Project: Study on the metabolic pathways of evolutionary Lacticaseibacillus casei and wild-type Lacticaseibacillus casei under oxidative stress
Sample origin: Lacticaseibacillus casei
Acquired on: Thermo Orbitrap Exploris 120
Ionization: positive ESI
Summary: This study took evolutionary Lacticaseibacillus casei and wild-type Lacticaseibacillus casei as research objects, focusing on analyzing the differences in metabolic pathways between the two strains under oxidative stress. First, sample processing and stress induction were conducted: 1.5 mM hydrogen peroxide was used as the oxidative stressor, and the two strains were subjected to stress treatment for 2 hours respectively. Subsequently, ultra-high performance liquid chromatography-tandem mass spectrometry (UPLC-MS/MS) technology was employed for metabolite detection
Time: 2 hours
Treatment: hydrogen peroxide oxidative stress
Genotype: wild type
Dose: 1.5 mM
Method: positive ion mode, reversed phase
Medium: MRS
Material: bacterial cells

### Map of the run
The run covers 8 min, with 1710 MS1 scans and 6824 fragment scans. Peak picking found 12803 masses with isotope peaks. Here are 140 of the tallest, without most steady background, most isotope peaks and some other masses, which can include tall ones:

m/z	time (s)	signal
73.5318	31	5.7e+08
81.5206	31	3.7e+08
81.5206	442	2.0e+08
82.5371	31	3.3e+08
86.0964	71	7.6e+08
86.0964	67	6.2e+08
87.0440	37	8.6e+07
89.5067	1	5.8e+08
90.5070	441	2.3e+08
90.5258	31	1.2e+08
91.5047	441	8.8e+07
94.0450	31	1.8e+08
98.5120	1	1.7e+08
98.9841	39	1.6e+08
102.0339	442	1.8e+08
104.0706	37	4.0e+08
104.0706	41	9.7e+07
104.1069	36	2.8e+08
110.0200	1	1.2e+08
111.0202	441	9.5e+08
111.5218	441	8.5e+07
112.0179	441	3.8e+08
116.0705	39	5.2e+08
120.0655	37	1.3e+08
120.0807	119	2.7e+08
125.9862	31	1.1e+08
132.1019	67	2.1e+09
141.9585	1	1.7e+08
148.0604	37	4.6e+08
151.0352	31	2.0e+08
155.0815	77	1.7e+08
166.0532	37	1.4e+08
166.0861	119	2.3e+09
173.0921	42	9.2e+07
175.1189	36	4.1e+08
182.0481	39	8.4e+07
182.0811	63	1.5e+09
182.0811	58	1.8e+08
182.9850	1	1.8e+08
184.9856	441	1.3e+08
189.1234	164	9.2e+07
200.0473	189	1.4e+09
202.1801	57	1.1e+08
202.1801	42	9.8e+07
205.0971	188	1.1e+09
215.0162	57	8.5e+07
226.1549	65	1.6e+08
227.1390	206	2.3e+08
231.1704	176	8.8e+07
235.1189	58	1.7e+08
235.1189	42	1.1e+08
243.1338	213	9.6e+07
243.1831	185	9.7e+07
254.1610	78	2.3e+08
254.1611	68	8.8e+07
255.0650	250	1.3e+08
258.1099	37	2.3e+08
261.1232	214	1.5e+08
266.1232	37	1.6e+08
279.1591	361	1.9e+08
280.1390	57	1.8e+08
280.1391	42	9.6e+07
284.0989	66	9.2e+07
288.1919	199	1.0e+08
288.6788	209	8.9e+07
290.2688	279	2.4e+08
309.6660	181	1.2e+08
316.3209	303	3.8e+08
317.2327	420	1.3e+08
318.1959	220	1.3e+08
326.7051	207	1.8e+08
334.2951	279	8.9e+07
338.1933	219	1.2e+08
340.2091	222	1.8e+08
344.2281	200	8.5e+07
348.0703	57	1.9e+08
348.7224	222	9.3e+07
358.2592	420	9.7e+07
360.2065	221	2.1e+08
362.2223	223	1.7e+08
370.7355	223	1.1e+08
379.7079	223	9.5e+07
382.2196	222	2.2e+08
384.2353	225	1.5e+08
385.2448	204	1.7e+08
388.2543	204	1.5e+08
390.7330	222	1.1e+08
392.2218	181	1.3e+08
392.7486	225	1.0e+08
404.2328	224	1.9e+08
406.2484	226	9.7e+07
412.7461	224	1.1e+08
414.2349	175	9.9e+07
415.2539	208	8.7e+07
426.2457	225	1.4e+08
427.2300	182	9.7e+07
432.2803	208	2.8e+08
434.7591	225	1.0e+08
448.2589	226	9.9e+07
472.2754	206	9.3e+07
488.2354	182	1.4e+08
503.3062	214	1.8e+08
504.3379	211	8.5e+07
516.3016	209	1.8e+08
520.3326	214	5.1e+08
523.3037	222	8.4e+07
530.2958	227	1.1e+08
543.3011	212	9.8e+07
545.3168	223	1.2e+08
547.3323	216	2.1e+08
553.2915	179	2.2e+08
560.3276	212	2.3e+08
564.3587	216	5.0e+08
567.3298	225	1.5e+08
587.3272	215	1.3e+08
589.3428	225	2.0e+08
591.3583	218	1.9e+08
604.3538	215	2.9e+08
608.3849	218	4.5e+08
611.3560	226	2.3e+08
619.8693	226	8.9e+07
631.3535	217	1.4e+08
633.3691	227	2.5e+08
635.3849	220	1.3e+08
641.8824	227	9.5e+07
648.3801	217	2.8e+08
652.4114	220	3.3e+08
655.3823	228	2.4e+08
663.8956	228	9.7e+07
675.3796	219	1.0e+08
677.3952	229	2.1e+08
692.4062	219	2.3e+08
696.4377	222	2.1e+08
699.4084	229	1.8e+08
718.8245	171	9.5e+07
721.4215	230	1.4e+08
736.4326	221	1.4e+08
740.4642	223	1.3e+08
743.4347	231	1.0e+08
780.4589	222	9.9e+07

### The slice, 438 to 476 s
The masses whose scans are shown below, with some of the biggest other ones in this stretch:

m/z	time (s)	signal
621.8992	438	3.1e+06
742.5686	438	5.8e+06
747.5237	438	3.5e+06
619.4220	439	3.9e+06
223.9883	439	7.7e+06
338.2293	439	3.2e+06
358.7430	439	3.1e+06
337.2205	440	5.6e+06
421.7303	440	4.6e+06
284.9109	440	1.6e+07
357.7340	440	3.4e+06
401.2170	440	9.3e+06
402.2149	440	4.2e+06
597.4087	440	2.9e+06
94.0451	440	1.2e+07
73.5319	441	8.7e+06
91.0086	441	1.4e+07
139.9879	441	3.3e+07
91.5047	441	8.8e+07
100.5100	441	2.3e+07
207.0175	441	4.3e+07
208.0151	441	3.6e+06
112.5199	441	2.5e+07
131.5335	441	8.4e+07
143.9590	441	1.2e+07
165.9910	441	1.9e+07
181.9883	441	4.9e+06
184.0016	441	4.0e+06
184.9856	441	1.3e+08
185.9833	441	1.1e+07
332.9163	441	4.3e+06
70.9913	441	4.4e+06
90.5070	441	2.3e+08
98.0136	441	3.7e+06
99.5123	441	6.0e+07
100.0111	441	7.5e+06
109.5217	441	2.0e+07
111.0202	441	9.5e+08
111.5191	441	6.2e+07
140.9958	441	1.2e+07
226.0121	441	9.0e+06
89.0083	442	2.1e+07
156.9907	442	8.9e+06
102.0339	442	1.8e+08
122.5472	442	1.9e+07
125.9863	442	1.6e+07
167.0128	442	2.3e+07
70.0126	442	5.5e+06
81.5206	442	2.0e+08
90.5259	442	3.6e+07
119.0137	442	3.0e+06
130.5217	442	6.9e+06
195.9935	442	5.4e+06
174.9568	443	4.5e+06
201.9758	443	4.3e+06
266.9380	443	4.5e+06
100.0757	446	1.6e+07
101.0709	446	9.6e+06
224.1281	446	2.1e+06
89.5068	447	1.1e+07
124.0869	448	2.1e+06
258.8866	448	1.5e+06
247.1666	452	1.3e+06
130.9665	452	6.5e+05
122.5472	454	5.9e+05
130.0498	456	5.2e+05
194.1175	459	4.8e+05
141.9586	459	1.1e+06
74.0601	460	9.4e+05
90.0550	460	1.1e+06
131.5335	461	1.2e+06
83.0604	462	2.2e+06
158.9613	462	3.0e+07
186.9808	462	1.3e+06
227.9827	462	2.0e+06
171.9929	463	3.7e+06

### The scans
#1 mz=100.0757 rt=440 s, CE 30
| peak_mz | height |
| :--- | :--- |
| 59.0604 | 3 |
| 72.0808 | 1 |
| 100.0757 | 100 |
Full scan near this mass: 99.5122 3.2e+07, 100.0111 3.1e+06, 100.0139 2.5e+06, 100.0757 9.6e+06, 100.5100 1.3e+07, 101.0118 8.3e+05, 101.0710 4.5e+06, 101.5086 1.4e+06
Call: Ion formula probably C5H10NO+. This scan alone may not settle the call. The spectrum may be mixed.

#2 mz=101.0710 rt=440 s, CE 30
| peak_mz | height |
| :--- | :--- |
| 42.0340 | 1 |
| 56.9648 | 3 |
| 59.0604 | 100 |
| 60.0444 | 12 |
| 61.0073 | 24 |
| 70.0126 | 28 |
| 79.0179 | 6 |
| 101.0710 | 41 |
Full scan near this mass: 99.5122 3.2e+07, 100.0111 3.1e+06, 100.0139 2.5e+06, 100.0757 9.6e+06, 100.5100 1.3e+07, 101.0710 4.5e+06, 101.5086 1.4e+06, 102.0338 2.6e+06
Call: Ion formula C4H9N2O+; adduct and structure open.
Annotated peaks:
m/z 59.0604 C2H7N2+ (loss of C2H2O)
m/z 60.0444 C2H6NO+ (loss of C2H3N)
m/z 101.0710 precursor

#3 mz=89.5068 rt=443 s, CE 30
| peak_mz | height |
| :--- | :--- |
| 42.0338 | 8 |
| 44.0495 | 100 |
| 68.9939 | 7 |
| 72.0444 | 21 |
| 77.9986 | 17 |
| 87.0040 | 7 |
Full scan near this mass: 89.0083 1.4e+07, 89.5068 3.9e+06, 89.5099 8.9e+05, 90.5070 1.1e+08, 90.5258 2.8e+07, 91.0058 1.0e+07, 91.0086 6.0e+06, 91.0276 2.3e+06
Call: Not annotated. The spectrum may be mixed.

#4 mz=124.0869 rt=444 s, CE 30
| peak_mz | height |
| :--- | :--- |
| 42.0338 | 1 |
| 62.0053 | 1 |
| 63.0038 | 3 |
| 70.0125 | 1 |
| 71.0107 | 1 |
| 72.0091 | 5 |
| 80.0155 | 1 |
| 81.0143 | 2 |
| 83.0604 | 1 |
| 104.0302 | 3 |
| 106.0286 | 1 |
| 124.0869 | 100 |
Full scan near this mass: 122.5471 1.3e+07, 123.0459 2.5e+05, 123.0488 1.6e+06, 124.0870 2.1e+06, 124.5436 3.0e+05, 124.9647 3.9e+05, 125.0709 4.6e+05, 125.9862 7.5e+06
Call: Ion formula C6H10N3+; adduct and structure open. This scan alone may not settle the call.

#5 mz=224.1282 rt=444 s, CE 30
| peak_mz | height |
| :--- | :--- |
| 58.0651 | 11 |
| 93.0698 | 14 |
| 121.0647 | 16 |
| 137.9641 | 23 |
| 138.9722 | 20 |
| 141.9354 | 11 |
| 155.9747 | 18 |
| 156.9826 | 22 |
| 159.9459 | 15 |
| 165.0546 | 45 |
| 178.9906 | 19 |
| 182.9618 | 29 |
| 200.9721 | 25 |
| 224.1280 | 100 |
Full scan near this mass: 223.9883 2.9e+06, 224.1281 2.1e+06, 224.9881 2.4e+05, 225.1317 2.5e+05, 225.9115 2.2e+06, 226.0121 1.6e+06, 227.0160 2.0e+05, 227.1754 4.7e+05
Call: Ion formula probably C12H18NO3+. The spectrum may be mixed.

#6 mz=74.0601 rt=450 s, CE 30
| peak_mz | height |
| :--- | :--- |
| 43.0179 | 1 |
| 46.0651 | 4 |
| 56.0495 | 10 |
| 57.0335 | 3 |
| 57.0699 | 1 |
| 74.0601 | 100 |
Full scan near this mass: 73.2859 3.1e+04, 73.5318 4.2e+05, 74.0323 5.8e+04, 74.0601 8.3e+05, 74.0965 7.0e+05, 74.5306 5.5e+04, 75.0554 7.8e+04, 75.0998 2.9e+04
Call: Likely formula C3H7NO ([M+H]+, ion C3H8NO+). The spectrum may be mixed.
Possible structures for C3H7NO [M+H]+ (probability):
Aminoacetone, CC(=O)CN 0.22
Propanamide, CCC(N)=O 0.09
2-aminoprop-2-en-1-ol, C=C(N)CO 0.03
something else 0.66
Annotated peaks:
m/z 43.0179 C2H3O+ (loss of CH5N)
m/z 46.0651 C2H8N+ (loss of CO)
m/z 56.0495 C3H6N+ (loss of H2O)
m/z 57.0335 C3H5O+ (loss of NH3)
m/z 74.0601 precursor

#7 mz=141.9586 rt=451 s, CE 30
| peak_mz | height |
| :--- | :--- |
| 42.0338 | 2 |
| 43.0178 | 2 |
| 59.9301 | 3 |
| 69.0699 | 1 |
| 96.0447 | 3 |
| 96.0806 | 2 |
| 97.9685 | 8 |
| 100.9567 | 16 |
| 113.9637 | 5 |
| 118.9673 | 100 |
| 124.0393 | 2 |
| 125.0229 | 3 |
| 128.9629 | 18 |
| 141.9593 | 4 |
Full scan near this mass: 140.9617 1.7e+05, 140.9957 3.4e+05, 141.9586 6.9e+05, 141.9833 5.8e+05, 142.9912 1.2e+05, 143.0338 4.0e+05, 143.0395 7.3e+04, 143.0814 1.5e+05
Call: Reads as inorganic or metal-containing ion. The spectrum may be mixed.

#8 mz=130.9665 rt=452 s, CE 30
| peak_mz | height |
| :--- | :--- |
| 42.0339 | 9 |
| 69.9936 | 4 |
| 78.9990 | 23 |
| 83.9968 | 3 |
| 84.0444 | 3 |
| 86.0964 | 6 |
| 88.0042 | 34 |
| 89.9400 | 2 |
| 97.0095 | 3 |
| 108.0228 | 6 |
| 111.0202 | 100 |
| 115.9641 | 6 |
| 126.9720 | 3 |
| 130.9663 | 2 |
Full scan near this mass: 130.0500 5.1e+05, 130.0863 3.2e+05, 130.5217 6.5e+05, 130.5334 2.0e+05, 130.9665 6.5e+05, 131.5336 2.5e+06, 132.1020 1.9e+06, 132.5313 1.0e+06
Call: Not annotated. The spectrum may be mixed.

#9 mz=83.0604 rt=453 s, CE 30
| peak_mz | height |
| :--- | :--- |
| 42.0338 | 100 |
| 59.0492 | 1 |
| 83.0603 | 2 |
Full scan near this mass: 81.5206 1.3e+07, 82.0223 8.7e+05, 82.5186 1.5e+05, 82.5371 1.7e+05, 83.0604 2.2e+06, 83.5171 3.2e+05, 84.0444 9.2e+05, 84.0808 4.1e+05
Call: Ion formula C4H7N2+; adduct and structure open.
Annotated peaks:
m/z 42.0338 C2H4N+ (loss of C2H3N)
m/z 83.0603 precursor

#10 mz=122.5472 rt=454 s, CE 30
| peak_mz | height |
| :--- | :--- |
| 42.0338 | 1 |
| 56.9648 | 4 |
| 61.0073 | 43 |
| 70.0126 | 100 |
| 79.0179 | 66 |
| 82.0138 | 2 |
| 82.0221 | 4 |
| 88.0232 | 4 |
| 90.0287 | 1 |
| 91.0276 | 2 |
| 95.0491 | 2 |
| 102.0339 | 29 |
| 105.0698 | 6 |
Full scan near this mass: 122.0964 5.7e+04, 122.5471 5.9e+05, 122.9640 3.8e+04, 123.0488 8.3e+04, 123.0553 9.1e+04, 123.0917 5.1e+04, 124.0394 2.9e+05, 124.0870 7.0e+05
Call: Not annotated.

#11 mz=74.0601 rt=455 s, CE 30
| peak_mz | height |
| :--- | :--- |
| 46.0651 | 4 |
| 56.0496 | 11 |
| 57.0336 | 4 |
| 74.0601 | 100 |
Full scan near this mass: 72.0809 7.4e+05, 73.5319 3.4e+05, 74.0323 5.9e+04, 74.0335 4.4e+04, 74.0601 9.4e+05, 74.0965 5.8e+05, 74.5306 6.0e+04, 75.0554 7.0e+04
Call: Likely formula C3H7NO ([M+H]+, ion C3H8NO+). The spectrum may be mixed.
Possible structures for C3H7NO [M+H]+ (probability):
Aminoacetone, CC(=O)CN 0.22
Propanamide, CCC(N)=O 0.09
2-aminoprop-2-en-1-ol, C=C(N)CO 0.03
something else 0.66
Annotated peaks:
m/z 46.0651 C2H8N+ (loss of CO)
m/z 56.0496 C3H6N+ (loss of H2O)
m/z 57.0336 C3H5O+ (loss of NH3)
m/z 74.0601 precursor

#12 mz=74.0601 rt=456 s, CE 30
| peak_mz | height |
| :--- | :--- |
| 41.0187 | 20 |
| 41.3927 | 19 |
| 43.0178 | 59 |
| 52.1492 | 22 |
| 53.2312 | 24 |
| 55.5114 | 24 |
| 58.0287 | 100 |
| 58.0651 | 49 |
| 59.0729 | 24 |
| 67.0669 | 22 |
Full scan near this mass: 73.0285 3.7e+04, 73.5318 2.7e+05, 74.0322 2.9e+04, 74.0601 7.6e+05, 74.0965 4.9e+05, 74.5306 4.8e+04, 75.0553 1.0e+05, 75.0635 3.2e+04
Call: [M+H]+ of C3H7NO; a weak lead is N-Methylacetamide, CNC(C)=O or something close to it. The spectrum may be mixed.

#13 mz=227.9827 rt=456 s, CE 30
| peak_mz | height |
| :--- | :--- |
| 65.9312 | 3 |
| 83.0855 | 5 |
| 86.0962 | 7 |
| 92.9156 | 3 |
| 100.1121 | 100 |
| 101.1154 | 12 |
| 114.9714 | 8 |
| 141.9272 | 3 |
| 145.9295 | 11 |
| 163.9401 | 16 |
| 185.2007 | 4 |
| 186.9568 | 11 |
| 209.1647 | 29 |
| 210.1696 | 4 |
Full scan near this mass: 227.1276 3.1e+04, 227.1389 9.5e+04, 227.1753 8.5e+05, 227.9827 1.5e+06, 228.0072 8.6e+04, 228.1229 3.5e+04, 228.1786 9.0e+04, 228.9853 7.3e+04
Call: Unknown.

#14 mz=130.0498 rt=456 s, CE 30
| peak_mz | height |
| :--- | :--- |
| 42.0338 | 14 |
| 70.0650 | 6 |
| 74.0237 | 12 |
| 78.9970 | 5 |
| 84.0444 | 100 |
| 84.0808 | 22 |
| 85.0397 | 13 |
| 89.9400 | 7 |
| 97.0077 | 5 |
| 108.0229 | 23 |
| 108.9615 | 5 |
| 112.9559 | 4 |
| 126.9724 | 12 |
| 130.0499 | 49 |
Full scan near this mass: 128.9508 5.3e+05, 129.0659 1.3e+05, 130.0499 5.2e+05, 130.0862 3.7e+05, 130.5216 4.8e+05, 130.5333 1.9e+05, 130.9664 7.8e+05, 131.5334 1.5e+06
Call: [M+H]+ of C5H7NO3; a weak lead is Pyroglutamic acid, O=C1CCC(C(=O)O)N1 or something close to it. Class: Carboxylic acids and derivatives. The spectrum may be mixed.
Possible structures for C5H7NO3 [M+H]+ (probability):
Pyroglutamic acid, O=C1CCC(C(=O)O)N1 0.34
something else 0.66
Annotated peaks:
m/z 42.0338 C2H4N+ (loss of C3H4O3)
m/z 74.0237 C2H4NO2+ (loss of C3H4O)
m/z 84.0444 C4H6NO+ (loss of CH2O2)
m/z 130.0499 precursor

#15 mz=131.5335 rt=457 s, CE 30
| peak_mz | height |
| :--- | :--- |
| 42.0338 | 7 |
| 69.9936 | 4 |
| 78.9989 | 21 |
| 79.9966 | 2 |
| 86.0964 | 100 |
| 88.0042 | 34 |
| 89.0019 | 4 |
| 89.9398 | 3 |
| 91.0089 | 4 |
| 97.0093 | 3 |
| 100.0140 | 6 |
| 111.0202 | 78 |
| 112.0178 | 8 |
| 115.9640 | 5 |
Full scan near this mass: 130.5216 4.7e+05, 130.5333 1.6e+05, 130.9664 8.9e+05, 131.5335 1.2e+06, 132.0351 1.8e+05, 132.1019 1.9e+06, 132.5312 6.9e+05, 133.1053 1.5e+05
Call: Not annotated. The spectrum may be mixed.

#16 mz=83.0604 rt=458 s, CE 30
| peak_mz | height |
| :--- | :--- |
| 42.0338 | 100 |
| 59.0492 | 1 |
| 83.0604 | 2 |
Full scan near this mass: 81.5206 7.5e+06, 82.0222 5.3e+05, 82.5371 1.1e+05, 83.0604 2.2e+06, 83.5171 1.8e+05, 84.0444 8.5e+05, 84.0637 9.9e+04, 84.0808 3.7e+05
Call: Ion formula C4H7N2+; adduct and structure open.
Annotated peaks:
m/z 42.0338 C2H4N+ (loss of C2H3N)
m/z 83.0604 precursor

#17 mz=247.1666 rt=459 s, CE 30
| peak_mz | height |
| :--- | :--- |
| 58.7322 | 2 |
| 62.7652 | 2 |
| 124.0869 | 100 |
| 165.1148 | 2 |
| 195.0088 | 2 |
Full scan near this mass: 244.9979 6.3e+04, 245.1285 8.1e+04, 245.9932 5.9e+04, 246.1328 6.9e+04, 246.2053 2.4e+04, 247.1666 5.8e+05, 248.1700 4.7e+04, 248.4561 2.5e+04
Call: Ion formula probably C12H19N6+. This scan alone may not settle the call.
Annotated peaks:
m/z 124.0869 C6H10N3+

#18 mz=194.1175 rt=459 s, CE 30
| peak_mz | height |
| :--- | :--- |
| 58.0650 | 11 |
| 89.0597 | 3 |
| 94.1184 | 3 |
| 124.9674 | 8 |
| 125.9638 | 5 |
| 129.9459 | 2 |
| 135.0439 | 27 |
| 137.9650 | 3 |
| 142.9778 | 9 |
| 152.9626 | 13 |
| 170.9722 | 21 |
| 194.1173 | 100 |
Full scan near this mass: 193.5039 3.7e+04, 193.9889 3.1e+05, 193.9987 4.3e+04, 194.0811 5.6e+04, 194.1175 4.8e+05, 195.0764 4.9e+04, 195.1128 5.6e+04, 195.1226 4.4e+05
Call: Neutral losses: C3H9N to 135.0439. By mass alone: 89.0597 C4H9O2+, 58.0650 C3H8N+. The spectrum may be mixed.

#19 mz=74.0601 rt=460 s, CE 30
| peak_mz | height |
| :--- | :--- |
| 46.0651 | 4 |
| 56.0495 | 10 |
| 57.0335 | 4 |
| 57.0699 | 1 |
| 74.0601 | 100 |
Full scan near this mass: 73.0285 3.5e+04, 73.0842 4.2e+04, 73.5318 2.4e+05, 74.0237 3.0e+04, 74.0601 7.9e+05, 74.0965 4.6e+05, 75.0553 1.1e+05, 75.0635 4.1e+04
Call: Likely formula C3H7NO ([M+H]+, ion C3H8NO+).
Possible structures for C3H7NO [M+H]+ (probability):
Aminoacetone, CC(=O)CN 0.22
Propanamide, CCC(N)=O 0.09
2-aminoprop-2-en-1-ol, C=C(N)CO 0.03
something else 0.66
Annotated peaks:
m/z 46.0651 C2H8N+ (loss of CO)
m/z 56.0495 C3H6N+ (loss of H2O)
m/z 57.0335 C3H5O+ (loss of NH3)
m/z 74.0601 precursor

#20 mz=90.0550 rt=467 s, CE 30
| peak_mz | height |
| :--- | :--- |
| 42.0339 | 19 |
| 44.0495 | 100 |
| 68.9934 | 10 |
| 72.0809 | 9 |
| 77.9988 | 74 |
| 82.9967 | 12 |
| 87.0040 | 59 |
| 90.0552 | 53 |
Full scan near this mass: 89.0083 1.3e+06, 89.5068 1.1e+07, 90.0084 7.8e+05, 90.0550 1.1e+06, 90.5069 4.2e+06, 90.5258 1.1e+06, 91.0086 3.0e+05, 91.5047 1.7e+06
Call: Likely formula C3H7NO2 ([M+H]+, ion C3H8NO2+). The spectrum may be mixed.

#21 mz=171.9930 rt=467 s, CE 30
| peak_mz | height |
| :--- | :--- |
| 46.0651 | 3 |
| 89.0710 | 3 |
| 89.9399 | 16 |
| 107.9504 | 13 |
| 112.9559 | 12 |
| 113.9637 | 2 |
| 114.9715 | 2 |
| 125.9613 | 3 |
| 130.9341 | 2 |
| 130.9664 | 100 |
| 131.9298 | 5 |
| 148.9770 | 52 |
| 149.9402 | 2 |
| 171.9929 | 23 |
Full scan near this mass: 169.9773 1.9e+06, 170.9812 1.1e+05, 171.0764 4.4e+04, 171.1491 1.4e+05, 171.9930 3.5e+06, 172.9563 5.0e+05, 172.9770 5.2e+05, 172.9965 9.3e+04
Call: Reads as inorganic or metal-containing ion.

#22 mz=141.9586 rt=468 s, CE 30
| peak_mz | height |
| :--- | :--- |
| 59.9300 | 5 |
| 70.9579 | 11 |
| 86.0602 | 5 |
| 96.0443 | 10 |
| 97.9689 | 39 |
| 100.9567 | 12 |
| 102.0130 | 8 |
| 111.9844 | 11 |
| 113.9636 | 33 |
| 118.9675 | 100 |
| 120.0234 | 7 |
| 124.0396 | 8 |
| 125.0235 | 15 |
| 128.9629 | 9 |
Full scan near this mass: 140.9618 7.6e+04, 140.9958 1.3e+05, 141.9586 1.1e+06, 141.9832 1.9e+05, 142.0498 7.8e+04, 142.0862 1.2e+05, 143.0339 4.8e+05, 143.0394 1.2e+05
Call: Reads as inorganic or metal-containing ion.

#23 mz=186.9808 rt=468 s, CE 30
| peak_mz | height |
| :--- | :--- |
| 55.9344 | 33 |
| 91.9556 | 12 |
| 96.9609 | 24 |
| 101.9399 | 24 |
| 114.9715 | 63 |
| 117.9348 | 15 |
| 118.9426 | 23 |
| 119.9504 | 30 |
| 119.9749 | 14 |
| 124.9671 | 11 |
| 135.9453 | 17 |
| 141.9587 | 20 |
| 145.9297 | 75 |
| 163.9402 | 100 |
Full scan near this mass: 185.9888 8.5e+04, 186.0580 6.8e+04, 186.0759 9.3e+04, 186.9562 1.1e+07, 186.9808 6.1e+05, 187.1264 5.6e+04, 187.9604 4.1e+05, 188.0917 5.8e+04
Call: Reads as inorganic or metal-containing ion. The spectrum may be mixed.

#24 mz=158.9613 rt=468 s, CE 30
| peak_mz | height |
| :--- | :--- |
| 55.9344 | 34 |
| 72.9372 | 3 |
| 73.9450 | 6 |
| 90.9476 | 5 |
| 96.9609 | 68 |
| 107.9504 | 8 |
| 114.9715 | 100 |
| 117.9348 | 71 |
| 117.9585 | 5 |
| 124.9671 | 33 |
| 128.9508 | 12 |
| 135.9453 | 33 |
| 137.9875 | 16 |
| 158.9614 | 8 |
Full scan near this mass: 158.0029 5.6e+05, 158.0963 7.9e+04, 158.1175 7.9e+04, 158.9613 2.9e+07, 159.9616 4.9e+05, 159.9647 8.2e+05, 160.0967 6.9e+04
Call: Reads as salt cluster ion.

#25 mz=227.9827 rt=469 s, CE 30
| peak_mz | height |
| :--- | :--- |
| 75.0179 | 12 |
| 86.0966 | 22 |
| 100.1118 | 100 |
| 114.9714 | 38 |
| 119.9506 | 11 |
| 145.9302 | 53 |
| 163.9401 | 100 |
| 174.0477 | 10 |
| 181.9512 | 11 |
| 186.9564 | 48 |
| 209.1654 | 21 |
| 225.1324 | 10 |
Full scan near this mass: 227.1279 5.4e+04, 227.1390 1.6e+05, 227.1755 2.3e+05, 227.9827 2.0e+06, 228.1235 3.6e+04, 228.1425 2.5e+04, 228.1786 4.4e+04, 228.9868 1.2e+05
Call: Unknown.

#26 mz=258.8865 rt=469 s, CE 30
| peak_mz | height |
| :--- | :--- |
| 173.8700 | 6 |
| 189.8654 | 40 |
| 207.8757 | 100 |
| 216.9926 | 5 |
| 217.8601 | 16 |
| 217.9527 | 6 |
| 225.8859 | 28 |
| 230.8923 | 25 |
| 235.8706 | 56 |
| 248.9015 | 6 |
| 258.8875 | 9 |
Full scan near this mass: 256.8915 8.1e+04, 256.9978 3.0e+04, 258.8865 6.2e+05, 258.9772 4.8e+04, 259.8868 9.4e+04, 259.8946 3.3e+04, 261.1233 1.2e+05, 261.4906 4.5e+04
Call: Reads as inorganic or metal-containing ion.

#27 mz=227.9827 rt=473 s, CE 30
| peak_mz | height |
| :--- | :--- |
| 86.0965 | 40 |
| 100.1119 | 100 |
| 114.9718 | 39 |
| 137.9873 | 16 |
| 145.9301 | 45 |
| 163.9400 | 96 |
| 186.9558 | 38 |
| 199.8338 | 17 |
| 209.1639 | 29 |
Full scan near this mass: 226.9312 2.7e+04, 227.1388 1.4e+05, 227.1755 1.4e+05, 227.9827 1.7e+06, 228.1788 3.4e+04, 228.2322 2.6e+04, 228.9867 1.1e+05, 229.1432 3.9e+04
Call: No annotation.

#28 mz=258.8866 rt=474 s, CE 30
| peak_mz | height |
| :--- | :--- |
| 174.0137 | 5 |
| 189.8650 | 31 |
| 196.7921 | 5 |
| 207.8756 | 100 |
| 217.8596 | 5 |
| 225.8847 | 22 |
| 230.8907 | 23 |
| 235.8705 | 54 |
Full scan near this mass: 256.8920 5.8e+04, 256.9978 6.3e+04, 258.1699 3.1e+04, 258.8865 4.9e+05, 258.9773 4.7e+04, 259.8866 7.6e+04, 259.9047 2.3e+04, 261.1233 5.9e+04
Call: Reads as inorganic or metal-containing ion.

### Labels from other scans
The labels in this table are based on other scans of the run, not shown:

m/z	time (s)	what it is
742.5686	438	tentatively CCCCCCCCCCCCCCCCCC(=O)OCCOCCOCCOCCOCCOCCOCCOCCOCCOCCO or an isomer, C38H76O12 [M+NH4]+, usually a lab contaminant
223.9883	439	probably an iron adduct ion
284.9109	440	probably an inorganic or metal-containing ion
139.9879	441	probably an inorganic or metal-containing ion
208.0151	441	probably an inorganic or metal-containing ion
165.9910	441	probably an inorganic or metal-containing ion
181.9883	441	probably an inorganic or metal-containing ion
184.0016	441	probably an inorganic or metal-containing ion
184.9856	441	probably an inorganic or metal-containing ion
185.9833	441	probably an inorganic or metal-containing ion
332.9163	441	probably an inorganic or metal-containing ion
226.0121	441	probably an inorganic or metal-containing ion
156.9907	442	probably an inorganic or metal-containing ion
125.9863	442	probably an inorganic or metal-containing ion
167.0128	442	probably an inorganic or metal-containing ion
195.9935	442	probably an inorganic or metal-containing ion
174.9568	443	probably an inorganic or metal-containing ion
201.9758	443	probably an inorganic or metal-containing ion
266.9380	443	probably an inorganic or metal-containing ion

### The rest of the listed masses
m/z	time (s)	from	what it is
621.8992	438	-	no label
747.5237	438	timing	probably [M+Na]+ of the molecule that gives 742.5686 (C38H76O12), usually a lab contaminant
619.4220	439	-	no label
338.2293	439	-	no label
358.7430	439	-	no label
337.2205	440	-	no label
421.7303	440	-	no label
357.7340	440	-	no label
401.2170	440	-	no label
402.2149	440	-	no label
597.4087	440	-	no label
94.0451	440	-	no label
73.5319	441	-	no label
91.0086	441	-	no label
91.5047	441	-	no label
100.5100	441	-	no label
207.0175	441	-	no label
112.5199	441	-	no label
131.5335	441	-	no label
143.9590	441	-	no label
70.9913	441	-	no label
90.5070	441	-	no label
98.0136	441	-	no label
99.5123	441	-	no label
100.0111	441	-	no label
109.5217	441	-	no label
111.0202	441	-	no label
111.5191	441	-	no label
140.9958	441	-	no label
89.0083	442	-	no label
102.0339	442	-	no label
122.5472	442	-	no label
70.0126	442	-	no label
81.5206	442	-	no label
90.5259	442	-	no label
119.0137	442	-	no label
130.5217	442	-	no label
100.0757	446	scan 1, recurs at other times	tentatively C5H10NO+ (the spectrum may be mixed) (perhaps background, or a peak's tail)
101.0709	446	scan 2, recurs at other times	C4H9N2O+ (perhaps background, or a peak's tail)
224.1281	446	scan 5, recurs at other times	tentatively C12H18NO3+ (the spectrum may be mixed) (perhaps background, or a peak's tail)
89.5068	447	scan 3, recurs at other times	no label (perhaps background, or a peak's tail)
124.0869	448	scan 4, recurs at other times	probably C6H10N3+ (perhaps background, or a peak's tail)
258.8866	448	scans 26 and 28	probably an inorganic or metal-containing ion
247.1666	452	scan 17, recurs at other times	tentatively C12H19N6+ (perhaps background, or a peak's tail)
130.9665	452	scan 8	no label
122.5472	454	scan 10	no label
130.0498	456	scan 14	tentatively Pyroglutamic acid or an isomer, C5H7NO3 [M+H]+ (the spectrum may be mixed)
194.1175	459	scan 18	no label
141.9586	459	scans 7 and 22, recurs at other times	probably an inorganic or metal-containing ion (perhaps background, or a peak's tail)
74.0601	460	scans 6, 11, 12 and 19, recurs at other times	tentatively N-Methylacetamide or an isomer, C3H7NO [M+H]+ (the spectrum may be mixed) (perhaps background, or a peak's tail)
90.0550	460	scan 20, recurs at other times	probably C3H7NO2 [M+H]+ (the spectrum may be mixed) (perhaps background, or a peak's tail)
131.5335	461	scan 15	no label
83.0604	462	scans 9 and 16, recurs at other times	C4H7N2+ (perhaps background, or a peak's tail)
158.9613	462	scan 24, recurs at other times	probably a salt cluster ion (perhaps background, or a peak's tail)
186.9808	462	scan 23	probably an inorganic or metal-containing ion
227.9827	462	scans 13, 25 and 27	no label
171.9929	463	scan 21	probably an inorganic or metal-containing ion

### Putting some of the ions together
- At 438 s, 2 masses probably come from one molecule, tentatively CCCCCCCCCCCCCCCCCC(=O)OCCOCCOCCOCCOCCOCCOCCOCCOCCOCCO or an isomer (C38H76O12), usually a lab contaminant: 742.5686 [M+NH4]+ and 747.5237 [M+Na]+.